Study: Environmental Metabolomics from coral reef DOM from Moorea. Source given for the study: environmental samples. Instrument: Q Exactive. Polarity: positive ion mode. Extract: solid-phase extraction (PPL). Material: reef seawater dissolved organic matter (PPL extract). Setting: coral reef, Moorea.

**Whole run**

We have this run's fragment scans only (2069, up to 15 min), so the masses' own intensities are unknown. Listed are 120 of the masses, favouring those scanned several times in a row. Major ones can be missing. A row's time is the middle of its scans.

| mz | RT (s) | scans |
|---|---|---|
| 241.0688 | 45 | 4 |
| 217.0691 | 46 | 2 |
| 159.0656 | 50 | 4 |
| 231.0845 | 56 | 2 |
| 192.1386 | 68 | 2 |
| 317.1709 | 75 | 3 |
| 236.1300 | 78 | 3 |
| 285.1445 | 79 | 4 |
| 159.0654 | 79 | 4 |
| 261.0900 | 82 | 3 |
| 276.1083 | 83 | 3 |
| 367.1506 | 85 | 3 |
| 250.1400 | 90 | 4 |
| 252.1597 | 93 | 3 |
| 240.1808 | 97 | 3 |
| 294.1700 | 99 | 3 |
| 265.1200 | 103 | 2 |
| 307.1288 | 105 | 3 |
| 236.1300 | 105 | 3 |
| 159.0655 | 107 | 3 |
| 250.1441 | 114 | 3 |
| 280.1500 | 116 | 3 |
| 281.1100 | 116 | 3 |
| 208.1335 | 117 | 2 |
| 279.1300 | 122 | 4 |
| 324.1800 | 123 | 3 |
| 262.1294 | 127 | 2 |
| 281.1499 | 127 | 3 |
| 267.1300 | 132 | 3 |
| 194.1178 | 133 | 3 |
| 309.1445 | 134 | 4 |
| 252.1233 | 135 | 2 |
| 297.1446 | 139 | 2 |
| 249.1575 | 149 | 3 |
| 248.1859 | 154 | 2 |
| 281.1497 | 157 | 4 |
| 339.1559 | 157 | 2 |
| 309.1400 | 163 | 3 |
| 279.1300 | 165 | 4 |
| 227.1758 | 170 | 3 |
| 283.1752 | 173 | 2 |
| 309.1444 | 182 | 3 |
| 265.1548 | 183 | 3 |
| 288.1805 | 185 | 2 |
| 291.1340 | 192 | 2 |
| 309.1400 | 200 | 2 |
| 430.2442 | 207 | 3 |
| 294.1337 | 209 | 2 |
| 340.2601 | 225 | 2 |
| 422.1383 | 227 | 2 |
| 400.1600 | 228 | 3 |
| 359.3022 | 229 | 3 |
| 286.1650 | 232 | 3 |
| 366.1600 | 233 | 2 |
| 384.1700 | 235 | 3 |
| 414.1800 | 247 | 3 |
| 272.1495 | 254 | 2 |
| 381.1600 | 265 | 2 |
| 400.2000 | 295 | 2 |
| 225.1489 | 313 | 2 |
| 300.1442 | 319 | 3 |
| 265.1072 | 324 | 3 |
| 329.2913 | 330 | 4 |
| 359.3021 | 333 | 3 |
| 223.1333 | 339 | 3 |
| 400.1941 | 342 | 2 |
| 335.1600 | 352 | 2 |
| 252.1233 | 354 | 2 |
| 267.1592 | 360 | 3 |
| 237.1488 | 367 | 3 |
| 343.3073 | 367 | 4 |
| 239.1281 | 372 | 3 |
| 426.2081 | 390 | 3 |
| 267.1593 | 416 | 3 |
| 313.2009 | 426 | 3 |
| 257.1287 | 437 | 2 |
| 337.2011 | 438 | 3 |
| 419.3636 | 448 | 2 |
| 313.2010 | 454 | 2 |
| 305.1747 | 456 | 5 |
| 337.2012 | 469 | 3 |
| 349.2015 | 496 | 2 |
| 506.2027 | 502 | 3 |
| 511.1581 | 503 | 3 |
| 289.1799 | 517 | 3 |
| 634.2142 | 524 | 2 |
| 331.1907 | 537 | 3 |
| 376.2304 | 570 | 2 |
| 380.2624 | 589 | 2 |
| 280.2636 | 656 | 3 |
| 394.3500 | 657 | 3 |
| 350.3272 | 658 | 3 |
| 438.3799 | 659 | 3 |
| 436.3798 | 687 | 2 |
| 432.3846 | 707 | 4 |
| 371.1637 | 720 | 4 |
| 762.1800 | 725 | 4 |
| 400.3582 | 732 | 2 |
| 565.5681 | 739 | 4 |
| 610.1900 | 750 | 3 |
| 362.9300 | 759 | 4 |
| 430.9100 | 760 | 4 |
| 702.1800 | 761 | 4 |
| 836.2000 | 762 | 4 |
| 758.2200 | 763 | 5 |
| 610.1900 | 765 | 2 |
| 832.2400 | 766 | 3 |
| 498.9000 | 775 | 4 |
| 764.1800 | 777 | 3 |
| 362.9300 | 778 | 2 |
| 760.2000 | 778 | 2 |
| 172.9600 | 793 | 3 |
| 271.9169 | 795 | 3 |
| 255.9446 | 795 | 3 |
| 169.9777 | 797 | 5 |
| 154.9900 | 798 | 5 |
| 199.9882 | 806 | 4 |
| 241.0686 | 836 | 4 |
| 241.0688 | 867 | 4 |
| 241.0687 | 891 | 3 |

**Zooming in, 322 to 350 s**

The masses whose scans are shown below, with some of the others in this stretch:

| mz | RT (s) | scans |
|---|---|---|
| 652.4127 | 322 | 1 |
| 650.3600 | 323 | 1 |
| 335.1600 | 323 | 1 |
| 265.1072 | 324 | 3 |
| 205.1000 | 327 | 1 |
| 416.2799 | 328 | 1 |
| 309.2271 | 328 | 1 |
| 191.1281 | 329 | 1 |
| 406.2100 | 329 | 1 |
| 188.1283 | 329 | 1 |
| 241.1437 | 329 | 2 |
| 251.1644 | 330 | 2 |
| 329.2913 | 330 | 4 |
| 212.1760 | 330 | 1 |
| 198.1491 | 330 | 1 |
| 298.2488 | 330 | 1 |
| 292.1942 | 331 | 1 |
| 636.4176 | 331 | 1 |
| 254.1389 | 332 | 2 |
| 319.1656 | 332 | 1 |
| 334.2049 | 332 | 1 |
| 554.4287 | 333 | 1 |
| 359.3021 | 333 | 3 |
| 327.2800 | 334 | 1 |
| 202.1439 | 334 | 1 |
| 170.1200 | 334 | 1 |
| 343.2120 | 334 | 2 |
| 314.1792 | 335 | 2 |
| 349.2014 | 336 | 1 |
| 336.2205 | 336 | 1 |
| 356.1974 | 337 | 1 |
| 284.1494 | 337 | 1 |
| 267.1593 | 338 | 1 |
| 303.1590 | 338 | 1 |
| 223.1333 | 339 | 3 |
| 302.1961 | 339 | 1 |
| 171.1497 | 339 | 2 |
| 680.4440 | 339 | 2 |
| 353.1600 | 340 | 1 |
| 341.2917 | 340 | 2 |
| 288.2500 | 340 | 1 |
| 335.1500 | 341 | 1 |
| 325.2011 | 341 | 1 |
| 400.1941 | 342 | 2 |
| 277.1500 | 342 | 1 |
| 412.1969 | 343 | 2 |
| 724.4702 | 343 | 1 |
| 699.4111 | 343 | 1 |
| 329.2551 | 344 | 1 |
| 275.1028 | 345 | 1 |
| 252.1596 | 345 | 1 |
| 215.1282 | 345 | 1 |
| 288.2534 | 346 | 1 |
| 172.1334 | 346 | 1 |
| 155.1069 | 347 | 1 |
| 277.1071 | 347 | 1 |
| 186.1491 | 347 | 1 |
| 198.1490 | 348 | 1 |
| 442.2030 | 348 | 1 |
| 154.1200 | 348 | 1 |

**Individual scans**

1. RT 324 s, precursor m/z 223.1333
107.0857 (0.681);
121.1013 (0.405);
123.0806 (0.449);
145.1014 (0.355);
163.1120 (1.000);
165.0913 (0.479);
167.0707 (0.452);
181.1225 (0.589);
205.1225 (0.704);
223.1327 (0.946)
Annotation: Composition C13H19O3+; not identified further. (p = 1.00).
Peaks:
- m/z 223.1327 C13H19O3+ (precursor)
- m/z 205.1225 C13H17O2+ (H2O lost)
- m/z 181.1225 C11H17O2+ (C2H2O lost)
- m/z 167.0707 C9H11O3+ (C4H8 lost)
- m/z 165.0913 C10H13O2+ (C3H6O lost)
- m/z 163.1120 C11H15O+ (C2H4O2 lost)
- m/z 145.1014 C11H13+ (C2H6O3 lost)
- m/z 123.0806 C8H11O+
- m/z 121.1013 C9H13+
- m/z 107.0857 C8H11+

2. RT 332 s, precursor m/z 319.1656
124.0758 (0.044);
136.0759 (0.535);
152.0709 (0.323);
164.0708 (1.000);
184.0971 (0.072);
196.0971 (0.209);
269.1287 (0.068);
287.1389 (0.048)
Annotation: C17H23N2O4+; most likely C17H22N2O4 as [M+H]+. No structure assigned. (p = 0.92).
Peaks:
- m/z 287.1389 C16H19N2O3+ (CH4O lost)
- m/z 269.1287 C16H17N2O2+
- m/z 196.0971 C10H14NO3+
- m/z 184.0971 C9H14NO3+
- m/z 164.0708 C9H10NO2+
- m/z 152.0709 C8H10NO2+
- m/z 136.0759 C8H10NO+
- m/z 124.0758 C7H10NO+

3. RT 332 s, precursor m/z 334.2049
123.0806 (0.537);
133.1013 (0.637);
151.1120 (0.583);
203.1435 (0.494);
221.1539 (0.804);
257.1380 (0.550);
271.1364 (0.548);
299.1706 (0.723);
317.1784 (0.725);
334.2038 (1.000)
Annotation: C16H32NO4S+; most likely C16H28O4S as [M+NH4]+. No structure assigned. (p = 0.95).
Peaks:
- m/z 334.2038 C16H32NO4S+ (precursor)
- m/z 317.1784 C16H29O4S+ (NH3 lost)
- m/z 271.1364 C14H23O3S+
- m/z 221.1539 C14H21O2+
- m/z 203.1435 C14H19O+
- m/z 151.1120 C10H15O+
- m/z 133.1013 C10H13+
- m/z 123.0806 C8H11O+

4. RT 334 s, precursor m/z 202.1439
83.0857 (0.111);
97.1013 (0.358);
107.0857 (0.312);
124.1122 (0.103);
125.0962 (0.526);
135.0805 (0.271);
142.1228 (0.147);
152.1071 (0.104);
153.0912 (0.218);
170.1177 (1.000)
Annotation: Composition C10H20NO3+; not identified further. (p = 1.00). Class: Fatty Acyls.
Peaks:
- m/z 170.1177 C9H16NO2+ (CH4O lost)
- m/z 153.0912 C9H13O2+
- m/z 152.1071 C9H14NO+
- m/z 142.1228 C8H16NO+ (C2H4O2 lost)
- m/z 135.0805 C9H11O+
- m/z 125.0962 C8H13O+ (C2H7NO2 lost)
- m/z 124.1122 C8H14N+ (C2H6O3 lost)
- m/z 107.0857 C8H11+
- m/z 97.1013 C7H13+
- m/z 83.0857 C6H11+

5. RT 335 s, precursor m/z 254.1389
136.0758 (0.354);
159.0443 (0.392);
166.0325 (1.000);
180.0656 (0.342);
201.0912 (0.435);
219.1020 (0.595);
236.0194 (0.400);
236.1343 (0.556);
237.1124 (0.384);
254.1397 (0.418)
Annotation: Best ion formula, uncertain: C13H20NO4+. (p = 0.67).
Peaks:
- m/z 254.1397 C13H20NO4+ (precursor)
- m/z 237.1124 C13H17O4+ (NH3 lost)
- m/z 219.1020 C13H15O3+ (H2O + NH3 lost)
- m/z 201.0912 C13H13O2+ (2 H2O + NH3 lost)
- m/z 180.0656 C9H10NO3+ (C4H10O lost)
- m/z 159.0443 C10H7O2+

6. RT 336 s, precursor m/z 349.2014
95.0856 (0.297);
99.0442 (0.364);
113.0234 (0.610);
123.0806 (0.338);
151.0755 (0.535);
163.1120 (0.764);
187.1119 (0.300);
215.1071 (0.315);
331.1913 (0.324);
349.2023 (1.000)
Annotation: Composition C20H29O5+; not identified further. (p = 1.00).
Peaks:
- m/z 349.2023 C20H29O5+ (precursor)
- m/z 331.1913 C20H27O4+ (H2O lost)
- m/z 215.1071 C14H15O2+
- m/z 187.1119 C13H15O+
- m/z 163.1120 C11H15O+
- m/z 151.0755 C9H11O2+
- m/z 123.0806 C8H11O+
- m/z 113.0234 C5H5O3+
- m/z 99.0442 C5H7O2+
- m/z 95.0856 C7H11+

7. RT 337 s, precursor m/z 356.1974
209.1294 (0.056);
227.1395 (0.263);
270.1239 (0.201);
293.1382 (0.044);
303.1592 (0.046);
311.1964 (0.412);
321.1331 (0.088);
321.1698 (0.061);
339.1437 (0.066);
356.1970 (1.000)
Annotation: Formula: undetermined. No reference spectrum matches.

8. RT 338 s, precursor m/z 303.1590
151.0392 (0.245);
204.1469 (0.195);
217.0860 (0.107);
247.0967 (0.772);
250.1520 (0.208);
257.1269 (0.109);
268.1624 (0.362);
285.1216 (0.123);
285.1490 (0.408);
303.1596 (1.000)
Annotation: Composition C18H23O4+; not identified further. (p = 0.99).
Peaks:
- m/z 303.1596 C18H23O4+ (precursor)
- m/z 285.1490 C18H21O3+ (H2O lost)
- m/z 247.0967 C14H15O4+ (C4H8 lost)
- m/z 217.0860 C13H13O3+ (C5H10O lost)
- m/z 151.0392 C8H7O3+

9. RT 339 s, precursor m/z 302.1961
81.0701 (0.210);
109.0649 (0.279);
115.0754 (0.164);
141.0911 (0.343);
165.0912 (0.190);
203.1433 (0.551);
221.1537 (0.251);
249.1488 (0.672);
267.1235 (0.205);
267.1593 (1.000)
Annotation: C15H28NO5+; most likely C15H24O5 as [M+NH4]+. No structure assigned. (p = 0.93).
Peaks:
- m/z 267.1593 C15H23O4+ (H2O + NH3 lost)
- m/z 249.1488 C15H21O3+ (2 H2O + NH3 lost)
- m/z 221.1537 C14H21O2+
- m/z 203.1433 C14H19O+
- m/z 165.0912 C10H13O2+
- m/z 141.0911 C8H13O2+
- m/z 115.0754 C6H11O2+
- m/z 109.0649 C7H9O+
- m/z 81.0701 C6H9+

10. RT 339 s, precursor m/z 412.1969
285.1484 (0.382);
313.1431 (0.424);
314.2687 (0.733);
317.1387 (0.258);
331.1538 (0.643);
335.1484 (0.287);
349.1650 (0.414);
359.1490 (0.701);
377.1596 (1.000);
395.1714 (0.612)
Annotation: C20H30NO8+; most likely C20H26O8 as [M+NH4]+. No structure assigned. (p = 0.96).
Peaks:
- m/z 395.1714 C20H27O8+ (NH3 lost)
- m/z 377.1596 C20H25O7+ (H2O + NH3 lost)
- m/z 359.1490 C20H23O6+ (2 H2O + NH3 lost)
- m/z 349.1650 C19H25O6+ (CH5NO2 lost)
- m/z 335.1484 C18H23O6+ (C2H7NO2 lost)
- m/z 331.1538 C19H23O5+
- m/z 317.1387 C18H21O5+
- m/z 313.1431 C19H21O4+
- m/z 285.1484 C18H21O3+

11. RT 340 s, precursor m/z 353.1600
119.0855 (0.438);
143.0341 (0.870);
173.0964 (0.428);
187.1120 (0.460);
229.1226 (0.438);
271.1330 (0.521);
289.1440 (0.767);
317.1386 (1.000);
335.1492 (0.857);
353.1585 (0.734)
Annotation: C18H25O7+; most likely C18H24O7 as [M+H]+. No structure assigned. (p = 0.86).
Peaks:
- m/z 353.1585 C18H25O7+ (precursor)
- m/z 335.1492 C18H23O6+ (H2O lost)
- m/z 317.1386 C18H21O5+ (2 H2O lost)
- m/z 289.1440 C17H21O4+ (CH2O2 + H2O lost)
- m/z 271.1330 C17H19O3+
- m/z 229.1226 C15H17O2+
- m/z 187.1120 C13H15O+
- m/z 173.0964 C12H13O+
- m/z 143.0341 C6H7O4+
- m/z 119.0855 C9H11+
Structure candidates for C18H24O7 [M+H]+, most likely first:
- C=C(C)C1C2OC(=O)C1C1(O)C3OC3C3(CCC(C)(O)O3)C1(C)C2O: 0.06
- CC1C2OC3=C(C(=O)OC3(C)O)C(=O)C1(C)C1CCCCC1(O)C2O: 0.05
- none of these: 0.89

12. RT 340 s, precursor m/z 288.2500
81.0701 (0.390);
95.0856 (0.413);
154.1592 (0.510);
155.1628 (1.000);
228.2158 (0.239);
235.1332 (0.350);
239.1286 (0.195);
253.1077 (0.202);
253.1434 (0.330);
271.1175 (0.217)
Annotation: By mass alone: 81.0701 C6H9+. Formula: undetermined. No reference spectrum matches.

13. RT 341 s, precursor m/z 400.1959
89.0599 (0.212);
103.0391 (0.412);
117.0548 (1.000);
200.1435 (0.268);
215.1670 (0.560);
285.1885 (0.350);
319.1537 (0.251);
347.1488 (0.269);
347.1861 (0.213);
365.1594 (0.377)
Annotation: Composition C19H30NO8+; not identified further. This scan alone may not settle the call. (p = 0.96).
Peaks:
- m/z 365.1594 C19H25O7+ (H2O + NH3 lost)
- m/z 347.1488 C19H23O6+ (2 H2O + NH3 lost)
- m/z 319.1537 C18H23O5+
- m/z 215.1670 C15H21N+•
- m/z 200.1435 C14H18N+
- m/z 117.0548 C5H9O3+
- m/z 103.0391 C4H7O3+
- m/z 89.0599 C4H9O2+

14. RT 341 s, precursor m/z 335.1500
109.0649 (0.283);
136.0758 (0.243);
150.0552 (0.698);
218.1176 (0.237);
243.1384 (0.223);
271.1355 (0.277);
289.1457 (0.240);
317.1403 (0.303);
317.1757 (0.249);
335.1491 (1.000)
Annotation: Appears at about the same time as scan 11, and the two masses fit one molecule, C18H24O7, as [M+H]+ there and [M+H-H2O]+ here. So this ion is probably C18H23O6+.

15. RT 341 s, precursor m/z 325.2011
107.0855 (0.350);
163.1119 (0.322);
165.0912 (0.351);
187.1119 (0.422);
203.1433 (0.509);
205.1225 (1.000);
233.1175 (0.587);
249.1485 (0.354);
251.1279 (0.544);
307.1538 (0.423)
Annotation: C18H29O5+; most likely C18H28O5 as [M+H]+. No structure assigned. (p = 0.84).
Peaks:
- m/z 251.1279 C14H19O4+ (C4H10O lost)
- m/z 249.1485 C15H21O3+ (C3H8O2 lost)
- m/z 205.1225 C13H17O2+
- m/z 203.1433 C14H19O+
- m/z 165.0912 C10H13O2+
- m/z 163.1119 C11H15O+
- m/z 107.0855 C8H11+

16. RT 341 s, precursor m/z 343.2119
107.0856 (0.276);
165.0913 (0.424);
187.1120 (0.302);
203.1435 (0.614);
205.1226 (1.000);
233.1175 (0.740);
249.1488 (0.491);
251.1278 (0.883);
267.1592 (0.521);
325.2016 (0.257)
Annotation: Best ion formula, uncertain: C18H31O6+. (p = 0.81).
Peaks:
- m/z 325.2016 C18H29O5+ (H2O lost)
- m/z 267.1592 C15H23O4+ (C3H8O2 lost)
- m/z 249.1488 C15H21O3+
- m/z 187.1120 C13H15O+
- m/z 165.0913 C10H13O2+
- m/z 107.0856 C8H11+

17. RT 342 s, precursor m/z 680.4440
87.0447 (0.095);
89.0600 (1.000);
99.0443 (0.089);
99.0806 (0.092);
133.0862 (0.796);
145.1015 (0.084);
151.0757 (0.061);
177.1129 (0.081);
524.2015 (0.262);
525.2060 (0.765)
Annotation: Best ion formula, uncertain: C30H66NO15+. (p = 0.63). Class: Organooxygen compounds.
Peaks:
- m/z 177.1129 C8H17O4+
- m/z 151.0757 C9H11O2+
- m/z 145.1015 C11H13+
- m/z 133.0862 C6H13O3+
- m/z 99.0806 C6H11O+
- m/z 99.0443 C5H7O2+
- m/z 89.0600 C4H9O2+
- m/z 87.0447 C4H7O2+
Structure candidates for C30H62O15 [M+NH4]+, most likely first:
- OCCOCCOCCOCCOCCOCCOCCCCOCCOCCOCCOCCOCCOCCOCCO: 0.10
- CCC(COCCOCCOCCOCCO)(COCCOCCOCCOCCO)COCCOCCOCCOCCO (in silico): 0.04
- none of these: 0.86

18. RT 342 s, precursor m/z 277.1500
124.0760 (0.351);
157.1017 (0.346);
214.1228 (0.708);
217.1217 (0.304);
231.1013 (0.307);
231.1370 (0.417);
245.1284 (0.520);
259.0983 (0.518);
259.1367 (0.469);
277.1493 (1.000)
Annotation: Formula: undetermined. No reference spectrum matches.

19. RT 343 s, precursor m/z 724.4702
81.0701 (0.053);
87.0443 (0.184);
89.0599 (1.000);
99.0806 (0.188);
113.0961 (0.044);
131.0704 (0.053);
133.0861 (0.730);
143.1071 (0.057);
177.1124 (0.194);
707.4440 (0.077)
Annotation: Best ion formula, uncertain: C32H70NO16+. (p = 0.59).
Peaks:
- m/z 707.4440 C32H67O16+ (NH3 lost)
- m/z 177.1124 C8H17O4+
- m/z 143.1071 C8H15O2+
- m/z 133.0861 C6H13O3+
- m/z 131.0704 C6H11O3+
- m/z 113.0961 C7H13O+
- m/z 99.0806 C6H11O+
- m/z 89.0599 C4H9O2+
- m/z 87.0443 C4H7O2+
- m/z 81.0701 C6H9+
Structure candidates for C32H66O16 [M+NH4]+, most likely first:
- OCCOCCOCCOCCOCCOCCOCCOCCCCOCCOCCOCCOCCOCCOCCOCCO (in silico): 0.11
- CCOCCOCCOCCOCCOCCOCCOCCOCCOCCOCCOCCOCCOCCOCCOCCO: 0.04
- none of these: 0.85

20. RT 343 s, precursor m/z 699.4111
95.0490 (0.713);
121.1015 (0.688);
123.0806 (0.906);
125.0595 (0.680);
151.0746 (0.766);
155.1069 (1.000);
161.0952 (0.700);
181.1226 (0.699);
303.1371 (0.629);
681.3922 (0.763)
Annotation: Best ion formula, uncertain: C40H59O10+. (p = 0.69).
Peaks:
- m/z 181.1226 C11H17O2+
- m/z 155.1069 C9H15O2+
- m/z 125.0595 C7H9O2+
- m/z 123.0806 C8H11O+
- m/z 121.1015 C9H13+
- m/z 95.0490 C6H7O+

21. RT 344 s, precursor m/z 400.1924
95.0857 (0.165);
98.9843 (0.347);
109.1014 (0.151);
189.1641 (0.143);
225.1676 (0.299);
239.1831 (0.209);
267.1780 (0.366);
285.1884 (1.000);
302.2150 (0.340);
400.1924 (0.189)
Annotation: Neutral losses: H3PO4 to 302.2150. By mass alone: 109.1014 C8H13+, 95.0857 C7H11+. Formula: undetermined. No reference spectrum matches.

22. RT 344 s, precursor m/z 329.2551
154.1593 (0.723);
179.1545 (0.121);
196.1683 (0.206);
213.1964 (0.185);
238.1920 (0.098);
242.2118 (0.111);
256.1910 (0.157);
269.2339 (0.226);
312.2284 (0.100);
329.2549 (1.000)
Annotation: C16H33N4O3+; most likely C16H32N4O3 as [M+H]+. No structure assigned. (p = 0.87).
Peaks:
- m/z 329.2549 C16H33N4O3+ (precursor)
- m/z 312.2284 C16H30N3O3+ (NH3 lost)
- m/z 269.2339 C14H29N4O+ (C2H4O2 lost)
- m/z 256.1910 C14H26NO3+ (C2H7N3 lost)
- m/z 242.2118 C14H28NO2+ (C2H5N3O lost)
- m/z 238.1920 C13H24N3O+ (C3H9NO2 lost)
- m/z 213.1964 C12H25N2O+
- m/z 179.1545 C11H19N2+
- m/z 154.1593 C10H20N+

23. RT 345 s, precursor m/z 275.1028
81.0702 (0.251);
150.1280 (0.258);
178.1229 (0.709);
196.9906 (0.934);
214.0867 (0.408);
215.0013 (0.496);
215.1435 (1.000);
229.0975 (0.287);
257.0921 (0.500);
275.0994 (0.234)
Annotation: Neutral losses: H2O to 257.0921, CH2O2 to 229.0975. By mass alone: 81.0702 C6H9+. Formula: undetermined. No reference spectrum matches.

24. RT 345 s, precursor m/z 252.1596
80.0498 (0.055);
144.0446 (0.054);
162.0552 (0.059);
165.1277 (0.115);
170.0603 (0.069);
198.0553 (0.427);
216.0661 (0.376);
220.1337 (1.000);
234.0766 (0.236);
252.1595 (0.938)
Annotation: Composition C14H22NO3+; not identified further. (p = 0.92).
Peaks:
- m/z 252.1595 C14H22NO3+ (precursor)
- m/z 220.1337 C13H18NO2+ (CH4O lost)
- m/z 165.1277 C11H17O+ (C3H5NO2 lost)
- m/z 80.0498 C5H6N+

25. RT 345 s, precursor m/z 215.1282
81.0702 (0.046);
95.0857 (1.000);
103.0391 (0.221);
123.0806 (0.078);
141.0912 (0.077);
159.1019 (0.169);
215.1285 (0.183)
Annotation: Composition C11H19O4+; not identified further. Possibly formed in the source. (p = 1.00).
Peaks:
- m/z 215.1285 C11H19O4+ (precursor)
- m/z 159.1019 C8H15O3+ (C3H4O lost)
- m/z 141.0912 C8H13O2+ (C3H6O2 lost)
- m/z 123.0806 C8H11O+ (C3H8O3 lost)
- m/z 103.0391 C4H7O3+
- m/z 95.0857 C7H11+
- m/z 81.0702 C6H9+

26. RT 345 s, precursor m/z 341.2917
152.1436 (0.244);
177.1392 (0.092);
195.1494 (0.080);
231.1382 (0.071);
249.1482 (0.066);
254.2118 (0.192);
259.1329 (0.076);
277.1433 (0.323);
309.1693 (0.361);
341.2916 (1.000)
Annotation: Best ion formula, uncertain: C18H37N4O2+. This scan alone may not settle the call. (p = 0.87).
Peaks:
- m/z 341.2916 C18H37N4O2+ (precursor)
- m/z 254.2118 C15H28NO2+ (C3H9N3 lost)
- m/z 195.1494 C11H19N2O+
- m/z 177.1392 C11H17N2+
- m/z 152.1436 C10H18N+

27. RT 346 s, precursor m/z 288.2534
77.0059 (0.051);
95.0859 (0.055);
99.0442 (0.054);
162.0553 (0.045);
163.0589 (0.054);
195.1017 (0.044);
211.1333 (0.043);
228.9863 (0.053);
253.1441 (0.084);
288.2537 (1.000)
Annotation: Formula: undetermined. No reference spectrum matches.

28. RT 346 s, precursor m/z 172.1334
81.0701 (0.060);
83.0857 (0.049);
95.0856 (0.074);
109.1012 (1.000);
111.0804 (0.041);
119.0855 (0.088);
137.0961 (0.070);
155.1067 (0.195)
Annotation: C9H18NO2+; most likely C9H14O2 as [M+NH4]+. No structure assigned. (p = 0.83).
Peaks:
- m/z 155.1067 C9H15O2+ (NH3 lost)
- m/z 137.0961 C9H13O+ (H2O + NH3 lost)
- m/z 119.0855 C9H11+ (2 H2O + NH3 lost)
- m/z 111.0804 C7H11O+ (C2H7NO lost)
- m/z 109.1012 C8H13+ (CH5NO2 lost)
- m/z 95.0856 C7H11+ (C2H7NO2 lost)
- m/z 83.0857 C6H11+ (C3H7NO2 lost)
- m/z 81.0701 C6H9+ (C3H9NO2 lost)

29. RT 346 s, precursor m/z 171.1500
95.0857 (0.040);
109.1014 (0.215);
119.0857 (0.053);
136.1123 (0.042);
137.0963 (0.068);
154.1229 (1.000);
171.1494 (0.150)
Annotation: C9H19N2O+; most likely C9H18N2O as [M+H]+. No structure assigned. (p = 0.73).
Peaks:
- m/z 171.1494 C9H19N2O+ (precursor)
- m/z 154.1229 C9H16NO+ (NH3 lost)
- m/z 136.1123 C9H14N+ (H2O + NH3 lost)
- m/z 109.1014 C8H13+ (CH6N2O lost)
- m/z 95.0857 C7H11+ (C2H8N2O lost)
Structure candidates for C9H18N2O [M+H]+, most likely first:
- 2-[1-(aminomethyl)cyclohexyl]acetamide, NCC1(CC(N)=O)CCCCC1: 0.18
- 7-(3-aminopropyl)azepan-2-one, NCCCC1CCCCC(=O)N1: 0.03
- none of these: 0.79

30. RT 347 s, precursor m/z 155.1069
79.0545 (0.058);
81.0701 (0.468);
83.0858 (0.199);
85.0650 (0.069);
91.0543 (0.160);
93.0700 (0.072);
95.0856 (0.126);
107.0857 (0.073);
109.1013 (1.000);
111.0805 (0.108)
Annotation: Elutes with scan 28, and together they fit one molecule, C9H14O2, as [M+NH4]+ there and [M+H]+ here. So this ion is probably C9H15O2+.
Peaks:
- m/z 111.0805 C7H11O+ (C2H4O lost)
- m/z 109.1013 C8H13+ (CH2O2 lost)
- m/z 107.0857 C8H11+ (CH4O2 lost)
- m/z 95.0856 C7H11+ (C2H4O2 lost)
- m/z 93.0700 C7H9+ (C2H6O2 lost)
- m/z 91.0543 C7H7+
- m/z 85.0650 C5H9O+ (C4H6O lost)
- m/z 83.0858 C6H11+ (C3H4O2 lost)
- m/z 81.0701 C6H9+ (C3H6O2 lost)
- m/z 79.0545 C6H7+ (C3H8O2 lost)

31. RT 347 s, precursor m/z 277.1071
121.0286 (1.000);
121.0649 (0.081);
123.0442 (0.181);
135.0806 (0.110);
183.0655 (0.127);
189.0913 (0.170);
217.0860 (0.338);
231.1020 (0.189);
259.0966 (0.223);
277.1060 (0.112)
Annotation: C15H17O5+; most likely C15H16O5 as [M+H]+. No structure assigned. (p = 0.91).
Peaks:
- m/z 277.1060 C15H17O5+ (precursor)
- m/z 259.0966 C15H15O4+ (H2O lost)
- m/z 231.1020 C14H15O3+ (CH2O2 lost)
- m/z 217.0860 C13H13O3+ (C2H4O2 lost)
- m/z 189.0913 C12H13O2+ (C3H4O3 lost)
- m/z 183.0655 C9H11O4+ (C6H6O lost)
- m/z 135.0806 C9H11O+
- m/z 123.0442 C7H7O2+
- m/z 121.0649 C8H9O+
- m/z 121.0286 C7H5O2+

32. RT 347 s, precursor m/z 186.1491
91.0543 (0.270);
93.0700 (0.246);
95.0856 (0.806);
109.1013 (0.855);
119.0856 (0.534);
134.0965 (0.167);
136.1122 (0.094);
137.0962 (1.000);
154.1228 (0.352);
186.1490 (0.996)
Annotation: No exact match. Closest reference: gabapentin, NCC1(CC(=O)O)CCCCC1 ([M+H]+ 172.1332), shifted by +14.0157 (+CH2). (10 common, 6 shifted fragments) Formula C10H19NO2, [M+H]+. Treat the relationship as a lead only.
Peaks:
- m/z 186.1490 C10H20NO2+ (precursor)
- m/z 154.1228 C9H16NO+ (CH4O lost)
- m/z 137.0962 C9H13O+
- m/z 136.1122 C9H14N+
- m/z 119.0856 C9H11+
- m/z 109.1013 C8H13+ (C2H7NO2 lost)
- m/z 95.0856 C7H11+ (C3H9NO2 lost)
- m/z 93.0700 C7H9+
- m/z 91.0543 C7H7+

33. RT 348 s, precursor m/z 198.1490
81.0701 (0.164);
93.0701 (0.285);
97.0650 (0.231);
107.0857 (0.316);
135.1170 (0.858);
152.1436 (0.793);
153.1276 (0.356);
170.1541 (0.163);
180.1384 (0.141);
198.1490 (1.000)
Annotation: Composition C11H20NO2+; not identified further. (p = 1.00).
Peaks:
- m/z 198.1490 C11H20NO2+ (precursor)
- m/z 180.1384 C11H18NO+ (H2O lost)
- m/z 170.1541 C10H20NO+ (CO lost)
- m/z 153.1276 C10H17O+ (CH3NO lost)
- m/z 152.1436 C10H18N+ (CH2O2 lost)
- m/z 135.1170 C10H15+ (CH5NO2 lost)
- m/z 107.0857 C8H11+ (C3H9NO2 lost)
- m/z 97.0650 C6H9O+
- m/z 93.0701 C7H9+
- m/z 81.0701 C6H9+

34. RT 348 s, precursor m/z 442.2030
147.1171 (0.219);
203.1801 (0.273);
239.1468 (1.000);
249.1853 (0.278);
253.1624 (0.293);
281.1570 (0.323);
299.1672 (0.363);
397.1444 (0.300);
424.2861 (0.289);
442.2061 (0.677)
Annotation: Neutral losses: C2H7N to 397.1444. By mass alone: 147.1171 C11H15+. Formula: undetermined. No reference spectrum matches.

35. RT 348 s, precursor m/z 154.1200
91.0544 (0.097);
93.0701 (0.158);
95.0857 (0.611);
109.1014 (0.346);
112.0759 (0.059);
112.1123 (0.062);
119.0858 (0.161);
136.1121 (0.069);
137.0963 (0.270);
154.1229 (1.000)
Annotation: C9H16NO+; most likely C9H15NO as [M+H]+. No structure assigned. (p = 0.82).
Peaks:
- m/z 154.1229 C9H16NO+ (precursor)
- m/z 137.0963 C9H13O+ (NH3 lost)
- m/z 136.1121 C9H14N+ (H2O lost)
- m/z 119.0858 C9H11+ (H2O + NH3 lost)
- m/z 112.1123 C7H14N+ (C2H2O lost)
- m/z 112.0759 C6H10NO+ (C3H6 lost)
- m/z 109.1014 C8H13+ (CH3NO lost)
- m/z 95.0857 C7H11+ (C2H5NO lost)
- m/z 93.0701 C7H9+ (C2H7NO lost)
- m/z 91.0544 C7H7+

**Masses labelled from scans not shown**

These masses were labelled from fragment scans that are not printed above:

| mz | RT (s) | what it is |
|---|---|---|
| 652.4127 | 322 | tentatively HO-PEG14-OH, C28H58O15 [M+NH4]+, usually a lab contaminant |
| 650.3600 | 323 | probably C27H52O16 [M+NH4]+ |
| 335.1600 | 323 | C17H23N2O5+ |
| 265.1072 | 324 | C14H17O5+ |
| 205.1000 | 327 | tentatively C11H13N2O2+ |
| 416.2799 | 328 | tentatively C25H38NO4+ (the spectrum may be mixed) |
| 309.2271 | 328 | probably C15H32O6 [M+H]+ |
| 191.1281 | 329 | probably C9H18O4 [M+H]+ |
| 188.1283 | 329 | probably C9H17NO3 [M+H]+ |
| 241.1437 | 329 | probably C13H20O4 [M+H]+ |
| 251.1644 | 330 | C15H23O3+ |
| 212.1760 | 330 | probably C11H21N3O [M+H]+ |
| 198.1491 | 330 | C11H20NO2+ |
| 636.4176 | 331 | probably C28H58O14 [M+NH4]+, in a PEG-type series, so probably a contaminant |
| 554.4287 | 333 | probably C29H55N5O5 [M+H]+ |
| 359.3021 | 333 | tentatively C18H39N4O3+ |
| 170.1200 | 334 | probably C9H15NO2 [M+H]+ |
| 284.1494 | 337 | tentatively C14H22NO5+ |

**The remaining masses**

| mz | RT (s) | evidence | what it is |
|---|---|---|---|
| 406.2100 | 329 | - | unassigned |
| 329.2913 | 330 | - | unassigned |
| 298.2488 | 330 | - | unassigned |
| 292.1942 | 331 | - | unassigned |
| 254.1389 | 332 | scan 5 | tentatively C13H20NO4+ |
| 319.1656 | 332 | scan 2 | probably C17H22N2O4 [M+H]+ |
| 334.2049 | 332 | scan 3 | probably C16H28O4S [M+NH4]+ |
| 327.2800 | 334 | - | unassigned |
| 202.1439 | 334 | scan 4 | C10H20NO3+ |
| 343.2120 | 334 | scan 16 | tentatively C18H31O6+ |
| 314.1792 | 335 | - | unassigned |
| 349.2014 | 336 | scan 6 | C20H29O5+ |
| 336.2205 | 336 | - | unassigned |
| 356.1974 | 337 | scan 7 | unassigned |
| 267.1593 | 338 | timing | probably [M+H-H2O]+ of the molecule that gives 302.1961 (C15H24O5) |
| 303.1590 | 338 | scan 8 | C18H23O4+ |
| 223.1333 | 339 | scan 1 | C13H19O3+ |
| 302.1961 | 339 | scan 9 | probably C15H24O5 [M+NH4]+ |
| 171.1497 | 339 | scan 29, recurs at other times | probably C9H18N2O [M+H]+ (perhaps background, or a peak's tail) |
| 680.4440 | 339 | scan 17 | tentatively C30H66NO15+, in a PEG-type series, so probably a contaminant |
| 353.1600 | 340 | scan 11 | probably C18H24O7 [M+H]+ |
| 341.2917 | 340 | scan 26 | tentatively C18H37N4O2+ |
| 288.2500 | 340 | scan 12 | unassigned |
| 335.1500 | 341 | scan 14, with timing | probably [M+H-H2O]+ of the molecule that gives 353.1600 (C18H24O7) |
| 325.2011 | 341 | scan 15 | probably C18H28O5 [M+H]+ |
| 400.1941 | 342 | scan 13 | probably C19H30NO8+ |
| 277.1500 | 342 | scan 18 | unassigned |
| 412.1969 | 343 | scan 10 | probably C20H26O8 [M+NH4]+ |
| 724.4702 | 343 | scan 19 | tentatively C32H70NO16+, in a PEG-type series, so probably a contaminant |
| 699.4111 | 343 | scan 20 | tentatively C40H59O10+ |
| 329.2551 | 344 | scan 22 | probably C16H32N4O3 [M+H]+ |
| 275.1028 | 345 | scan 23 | unassigned |
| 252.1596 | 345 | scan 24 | C14H22NO3+ |
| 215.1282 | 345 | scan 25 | C11H19O4+ |
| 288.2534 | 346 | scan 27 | unassigned |
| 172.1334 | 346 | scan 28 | probably C9H14O2 [M+NH4]+ |
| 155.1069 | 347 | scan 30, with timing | probably [M+H]+ of the molecule that gives 172.1334 (C9H14O2) |
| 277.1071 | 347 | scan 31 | probably C15H16O5 [M+H]+ |
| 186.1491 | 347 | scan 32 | probably C10H19NO2 [M+H]+ |
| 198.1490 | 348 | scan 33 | C11H20NO2+ |
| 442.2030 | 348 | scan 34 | unassigned |
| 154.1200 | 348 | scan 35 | probably C9H15NO [M+H]+ |

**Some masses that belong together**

- At 339 s, 2 masses probably come from one molecule, C15H24O5: 302.1961 [M+NH4]+ and 267.1593 [M+H-H2O]+.
- At 340 s, 2 masses probably come from one molecule, C18H24O7: 353.1600 [M+H]+ and 335.1500 [M+H-H2O]+.
- At 346 s, 2 masses probably come from one molecule, C9H14O2: 172.1334 [M+NH4]+ and 155.1069 [M+H]+.